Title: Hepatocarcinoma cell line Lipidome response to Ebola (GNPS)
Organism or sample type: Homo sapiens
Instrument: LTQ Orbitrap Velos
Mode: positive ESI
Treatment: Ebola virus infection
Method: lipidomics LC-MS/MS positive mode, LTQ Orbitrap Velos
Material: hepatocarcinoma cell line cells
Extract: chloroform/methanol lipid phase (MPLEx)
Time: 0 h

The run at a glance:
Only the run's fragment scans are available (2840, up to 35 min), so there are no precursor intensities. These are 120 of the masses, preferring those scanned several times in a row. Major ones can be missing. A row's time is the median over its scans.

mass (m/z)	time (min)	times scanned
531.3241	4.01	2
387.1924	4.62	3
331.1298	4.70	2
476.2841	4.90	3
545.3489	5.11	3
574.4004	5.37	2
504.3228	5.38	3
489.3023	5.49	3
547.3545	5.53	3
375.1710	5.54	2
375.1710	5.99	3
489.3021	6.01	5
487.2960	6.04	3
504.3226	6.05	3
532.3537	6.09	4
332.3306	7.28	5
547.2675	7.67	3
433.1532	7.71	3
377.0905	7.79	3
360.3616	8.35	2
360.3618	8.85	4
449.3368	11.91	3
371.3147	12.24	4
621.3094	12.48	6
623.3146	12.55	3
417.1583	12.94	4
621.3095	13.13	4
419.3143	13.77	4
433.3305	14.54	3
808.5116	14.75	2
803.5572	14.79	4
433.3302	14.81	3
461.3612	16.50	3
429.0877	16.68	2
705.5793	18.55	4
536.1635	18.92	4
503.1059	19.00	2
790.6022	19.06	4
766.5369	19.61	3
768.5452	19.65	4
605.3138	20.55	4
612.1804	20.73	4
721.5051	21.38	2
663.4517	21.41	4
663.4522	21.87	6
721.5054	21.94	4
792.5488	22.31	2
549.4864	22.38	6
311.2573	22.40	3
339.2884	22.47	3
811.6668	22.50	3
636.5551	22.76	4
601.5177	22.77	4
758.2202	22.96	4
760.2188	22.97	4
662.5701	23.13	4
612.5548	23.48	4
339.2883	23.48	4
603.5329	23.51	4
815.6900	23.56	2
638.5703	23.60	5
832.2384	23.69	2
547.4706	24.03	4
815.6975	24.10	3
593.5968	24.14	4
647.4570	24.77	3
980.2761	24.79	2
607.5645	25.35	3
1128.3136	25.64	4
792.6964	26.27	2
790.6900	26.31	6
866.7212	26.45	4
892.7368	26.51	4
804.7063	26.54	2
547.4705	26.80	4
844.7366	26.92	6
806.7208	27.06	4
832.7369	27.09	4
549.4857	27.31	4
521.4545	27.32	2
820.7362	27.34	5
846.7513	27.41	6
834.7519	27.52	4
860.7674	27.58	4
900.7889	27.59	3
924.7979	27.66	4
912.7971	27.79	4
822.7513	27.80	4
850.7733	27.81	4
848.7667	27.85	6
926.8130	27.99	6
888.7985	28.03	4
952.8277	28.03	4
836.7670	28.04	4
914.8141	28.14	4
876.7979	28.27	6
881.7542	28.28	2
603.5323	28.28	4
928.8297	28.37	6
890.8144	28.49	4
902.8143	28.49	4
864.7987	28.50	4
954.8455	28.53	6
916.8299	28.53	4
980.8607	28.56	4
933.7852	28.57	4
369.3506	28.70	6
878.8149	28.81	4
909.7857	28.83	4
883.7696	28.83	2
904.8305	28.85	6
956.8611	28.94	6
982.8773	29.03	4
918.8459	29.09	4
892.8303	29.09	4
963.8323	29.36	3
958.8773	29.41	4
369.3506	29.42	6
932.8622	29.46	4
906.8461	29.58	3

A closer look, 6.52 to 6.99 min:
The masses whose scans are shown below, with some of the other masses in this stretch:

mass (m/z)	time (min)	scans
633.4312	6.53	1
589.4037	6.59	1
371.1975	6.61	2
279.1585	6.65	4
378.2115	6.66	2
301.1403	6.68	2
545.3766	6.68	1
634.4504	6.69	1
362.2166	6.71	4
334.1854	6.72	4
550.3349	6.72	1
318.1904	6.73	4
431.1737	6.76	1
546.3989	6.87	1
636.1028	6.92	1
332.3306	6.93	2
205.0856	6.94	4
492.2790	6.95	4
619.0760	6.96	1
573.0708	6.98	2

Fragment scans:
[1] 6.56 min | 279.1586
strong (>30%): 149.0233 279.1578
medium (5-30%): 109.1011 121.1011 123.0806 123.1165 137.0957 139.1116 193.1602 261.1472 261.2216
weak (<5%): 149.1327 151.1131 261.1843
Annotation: Ion C16H23O4+, likely [M+H]+ of C16H22O4; structure open. Estimated probability 0.98.
Peak assignments: 279.1578: precursor | 261.1472: C16H21O3+ (H2O lost) | 149.1327: C11H17+ | 149.0233: C8H5O3+ | 139.1116: C9H15O+ | 137.0957: C9H13O+ | 123.1165: C9H15+ | 123.0806: C8H11O+ | 121.1011: C9H13+ | 109.1011: C8H13+

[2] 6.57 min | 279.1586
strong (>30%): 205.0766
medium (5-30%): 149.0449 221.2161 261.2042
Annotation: Ion formula C16H23O4+; adduct and structure open. This scan alone may not settle the call. Some main peaks are unassigned, so the spectrum may be mixed.

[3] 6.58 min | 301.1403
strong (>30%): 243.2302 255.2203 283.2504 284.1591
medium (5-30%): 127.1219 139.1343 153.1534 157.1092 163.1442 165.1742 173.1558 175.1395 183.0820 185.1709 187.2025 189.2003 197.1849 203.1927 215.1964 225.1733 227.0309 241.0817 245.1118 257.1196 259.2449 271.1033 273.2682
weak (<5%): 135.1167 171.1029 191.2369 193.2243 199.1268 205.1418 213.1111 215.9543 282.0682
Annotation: Tentative composition C16H22NaO4+. This scan alone may not settle the call. Some main peaks are unassigned, so the spectrum may be mixed.

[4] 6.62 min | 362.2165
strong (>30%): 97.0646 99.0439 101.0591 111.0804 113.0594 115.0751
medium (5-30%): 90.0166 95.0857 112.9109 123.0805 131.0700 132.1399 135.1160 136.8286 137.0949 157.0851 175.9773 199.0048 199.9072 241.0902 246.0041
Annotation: Ion C17H32NO7+, likely [M+NH4]+ of C17H28O7; structure open. Estimated probability 0.78.
Peak assignments: 157.0851: C8H13O3+ | 135.1160: C10H15+ | 131.0700: C6H11O3+ | 123.0805: C8H11O+ | 115.0751: C6H11O2+ | 113.0594: C6H9O2+ | 111.0804: C7H11O+ | 101.0591: C5H9O2+ | 99.0439: C5H7O2+ | 97.0646: C6H9O+ | 95.0857: C7H11+

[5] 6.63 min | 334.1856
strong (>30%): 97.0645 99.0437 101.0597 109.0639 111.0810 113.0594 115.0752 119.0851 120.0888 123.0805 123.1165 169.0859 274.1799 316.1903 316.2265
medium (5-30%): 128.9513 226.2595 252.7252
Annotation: Candidate ion formulas, none certain: C15H28NO7+, score 0.28. By mass alone: 123.1165 C9H15+, 123.0805 C8H11O+, 119.0851 C9H11+, 115.0752 C6H11O2+, 113.0594 C6H9O2+, 111.0810 C7H11O+, 101.0597 C5H9O2+, 97.0645 C6H9O+.

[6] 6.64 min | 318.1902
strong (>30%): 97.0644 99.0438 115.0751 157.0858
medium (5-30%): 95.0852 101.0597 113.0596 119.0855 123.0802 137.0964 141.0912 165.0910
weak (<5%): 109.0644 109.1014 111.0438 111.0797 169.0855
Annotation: Ion C15H28NO6+, likely [M+NH4]+ of C15H24O6; structure open. Estimated probability 0.87.
Ranked candidates for C15H24O6 [M+NH4]+: CC=COC1C(C2COC(C)(C)O2)OC2OC(C)(C)OC21 0.11 | other 0.89
Peak assignments: 169.0855: C9H13O3+ | 165.0910: C10H13O2+ | 157.0858: C8H13O3+ | 141.0912: C8H13O2+ | 137.0964: C9H13O+ | 123.0802: C8H11O+ | 119.0855: C9H11+ | 115.0751: C6H11O2+ | 113.0596: C6H9O2+ | 111.0797: C7H11O+ | 111.0438: C6H7O2+ | 109.1014: C8H13+ | 109.0644: C7H9O+ | 101.0597: C5H9O2+ | 99.0438: C5H7O2+ | 97.0644: C6H9O+ | 95.0852: C7H11+

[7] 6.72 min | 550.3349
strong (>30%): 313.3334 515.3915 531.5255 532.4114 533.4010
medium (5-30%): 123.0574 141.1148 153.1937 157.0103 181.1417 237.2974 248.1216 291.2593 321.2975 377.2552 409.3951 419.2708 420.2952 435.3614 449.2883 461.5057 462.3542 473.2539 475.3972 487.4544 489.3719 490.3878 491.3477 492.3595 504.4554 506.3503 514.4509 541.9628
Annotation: Tentative composition C28H49NNaO8+. This ion alone may not settle the call.

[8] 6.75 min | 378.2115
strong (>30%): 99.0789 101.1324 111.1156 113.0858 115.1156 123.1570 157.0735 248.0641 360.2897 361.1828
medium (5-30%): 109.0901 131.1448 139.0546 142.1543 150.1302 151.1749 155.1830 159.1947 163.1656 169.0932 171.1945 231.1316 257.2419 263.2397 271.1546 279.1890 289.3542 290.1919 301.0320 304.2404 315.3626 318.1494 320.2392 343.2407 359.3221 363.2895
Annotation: Tentative composition C17H32NO8+. This scan alone may not settle the call. Some main peaks are unassigned, so the spectrum may be mixed.

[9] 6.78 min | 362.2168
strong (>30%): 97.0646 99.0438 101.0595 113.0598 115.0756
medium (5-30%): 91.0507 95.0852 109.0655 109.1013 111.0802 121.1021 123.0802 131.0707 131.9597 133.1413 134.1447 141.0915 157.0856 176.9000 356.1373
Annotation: Ion C17H32NO7+, likely [M+NH4]+ of C17H28O7; structure open. Estimated probability 0.79.
Peak assignments: 157.0856: C8H13O3+ | 141.0915: C8H13O2+ | 131.0707: C6H11O3+ | 123.0802: C8H11O+ | 115.0756: C6H11O2+ | 113.0598: C6H9O2+ | 111.0802: C7H11O+ | 109.1013: C8H13+ | 109.0655: C7H9O+ | 101.0595: C5H9O2+ | 99.0438: C5H7O2+ | 97.0646: C6H9O+ | 95.0852: C7H11+

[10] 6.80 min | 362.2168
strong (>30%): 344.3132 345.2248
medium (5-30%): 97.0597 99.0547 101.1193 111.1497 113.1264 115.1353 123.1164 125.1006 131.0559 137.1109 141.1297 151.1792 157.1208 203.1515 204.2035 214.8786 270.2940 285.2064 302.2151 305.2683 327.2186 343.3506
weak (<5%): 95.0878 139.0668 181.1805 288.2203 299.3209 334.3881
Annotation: Ion formula C17H32NO7+; adduct and structure open. This scan alone may not settle the call. Some main peaks are unassigned, so the spectrum may be mixed.

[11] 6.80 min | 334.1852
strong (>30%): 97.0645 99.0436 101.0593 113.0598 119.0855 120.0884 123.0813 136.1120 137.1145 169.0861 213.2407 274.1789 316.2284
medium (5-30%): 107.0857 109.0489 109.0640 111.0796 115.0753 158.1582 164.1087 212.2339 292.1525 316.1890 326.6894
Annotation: By mass alone: 169.0861 C9H13O3+, 136.1120 C9H14N+, 119.0855 C9H11+, 115.0753 C6H11O2+, 113.0598 C6H9O2+, 109.0489 C3H9O4+, 107.0857 C8H11+, 97.0645 C6H9O+.

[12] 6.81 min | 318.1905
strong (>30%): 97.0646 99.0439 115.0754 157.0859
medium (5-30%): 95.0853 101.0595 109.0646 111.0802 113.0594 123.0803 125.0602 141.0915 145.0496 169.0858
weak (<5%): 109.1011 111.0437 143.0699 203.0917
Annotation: Ion C15H28NO6+, likely [M+NH4]+ of C15H24O6; structure open. Estimated probability 0.88.
Ranked candidates for C15H24O6 [M+NH4]+: CC=COC1C(C2COC(C)(C)O2)OC2OC(C)(C)OC21 0.11 | other 0.89
Peak assignments: 203.0917: C9H15O5+ | 169.0858: C9H13O3+ | 157.0859: C8H13O3+ | 145.0496: C6H9O4+ | 143.0699: C7H11O3+ | 141.0915: C8H13O2+ | 125.0602: C7H9O2+ | 123.0803: C8H11O+ | 115.0754: C6H11O2+ | 113.0594: C6H9O2+ | 111.0802: C7H11O+ | 111.0437: C6H7O2+ | 109.1011: C8H13+ | 109.0646: C7H9O+ | 101.0595: C5H9O2+ | 99.0439: C5H7O2+ | 97.0646: C6H9O+ | 95.0853: C7H11+

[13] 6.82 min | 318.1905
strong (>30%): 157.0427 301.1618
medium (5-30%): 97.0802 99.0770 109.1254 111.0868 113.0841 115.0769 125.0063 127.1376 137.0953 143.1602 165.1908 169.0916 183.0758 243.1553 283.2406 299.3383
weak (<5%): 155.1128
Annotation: Ion formula C15H28NO6+; adduct and structure open. This scan alone may not settle the call.

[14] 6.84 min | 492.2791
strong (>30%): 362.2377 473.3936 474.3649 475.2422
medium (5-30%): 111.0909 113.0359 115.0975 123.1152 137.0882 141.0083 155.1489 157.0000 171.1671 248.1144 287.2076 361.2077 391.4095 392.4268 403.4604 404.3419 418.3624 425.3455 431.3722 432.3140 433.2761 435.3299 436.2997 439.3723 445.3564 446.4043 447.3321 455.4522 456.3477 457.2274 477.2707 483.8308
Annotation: Ion formula C23H42NO10+; adduct and structure open. This scan alone may not settle the call. Some main peaks are unassigned, so the spectrum may be mixed.

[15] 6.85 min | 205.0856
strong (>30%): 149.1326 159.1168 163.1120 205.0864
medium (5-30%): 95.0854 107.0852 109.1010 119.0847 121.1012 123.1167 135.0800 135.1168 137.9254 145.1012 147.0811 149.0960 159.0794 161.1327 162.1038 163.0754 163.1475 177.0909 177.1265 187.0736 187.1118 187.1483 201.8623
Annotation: Tentative composition C12H13O3+. This scan alone may not settle the call.

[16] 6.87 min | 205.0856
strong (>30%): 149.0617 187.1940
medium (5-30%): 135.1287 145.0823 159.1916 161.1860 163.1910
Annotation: Tentative composition C12H13O3+. This scan alone may not settle the call. Some main peaks are unassigned, so the spectrum may be mixed.

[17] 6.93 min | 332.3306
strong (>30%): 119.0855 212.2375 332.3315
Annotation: Ion formula C23H42N+; adduct and structure open. Estimated probability 1.00. Likely class: Benzene and substituted derivatives.
Peak assignments: 332.3315: precursor | 212.2375: C14H30N+ | 119.0855: C9H11+

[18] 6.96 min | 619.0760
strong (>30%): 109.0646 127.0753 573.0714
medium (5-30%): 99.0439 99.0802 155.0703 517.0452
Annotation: Formula only (level 4): C23H22O20, [M+H]+.
Peak assignments: 573.0714: C22H21O18+ (CH2O2 lost) | 517.0452: C19H17O17+ | 155.0703: C8H11O3+ | 127.0753: C7H11O2+ | 109.0646: C7H9O+ | 99.0802: C6H11O+ | 99.0439: C5H7O2+

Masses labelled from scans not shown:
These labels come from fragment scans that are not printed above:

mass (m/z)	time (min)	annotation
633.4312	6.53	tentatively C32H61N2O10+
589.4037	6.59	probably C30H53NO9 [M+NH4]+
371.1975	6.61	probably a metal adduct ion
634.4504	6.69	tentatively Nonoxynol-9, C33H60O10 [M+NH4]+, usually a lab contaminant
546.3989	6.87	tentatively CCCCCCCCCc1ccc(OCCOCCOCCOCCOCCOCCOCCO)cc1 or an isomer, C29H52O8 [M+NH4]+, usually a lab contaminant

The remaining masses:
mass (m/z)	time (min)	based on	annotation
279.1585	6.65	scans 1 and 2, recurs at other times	probably C16H22O4 [M+H]+ (perhaps background, or a peak's tail)
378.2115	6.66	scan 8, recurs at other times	tentatively C17H32NO8+ (the spectrum may be mixed) (perhaps background, or a peak's tail)
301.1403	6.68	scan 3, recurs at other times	tentatively C16H22NaO4+ (the spectrum may be mixed) (perhaps background, or a peak's tail)
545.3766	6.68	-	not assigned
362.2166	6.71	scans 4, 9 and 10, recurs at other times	probably C17H28O7 [M+NH4]+ (perhaps background, or a peak's tail)
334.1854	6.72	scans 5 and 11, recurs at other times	not assigned (perhaps background, or a peak's tail)
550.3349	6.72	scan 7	tentatively C28H49NNaO8+
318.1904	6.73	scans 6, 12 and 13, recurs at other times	probably C15H24O6 [M+NH4]+ (perhaps background, or a peak's tail)
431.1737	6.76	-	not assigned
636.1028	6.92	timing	probably [M+NH4]+ of the molecule that gives 619.0760 (C23H22O20)
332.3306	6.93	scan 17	C23H42N+
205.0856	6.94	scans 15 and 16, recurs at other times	tentatively C12H13O3+ (perhaps background, or a peak's tail)
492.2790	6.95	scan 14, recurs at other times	probably C23H42NO10+ (the spectrum may be mixed) (perhaps background, or a peak's tail)
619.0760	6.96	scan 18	probably C23H22O20 [M+H]+
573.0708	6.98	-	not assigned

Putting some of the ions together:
- At 6.96 min, 2 masses probably come from one molecule, C23H22O20: 619.0760 [M+H]+ and 636.1028 [M+NH4]+.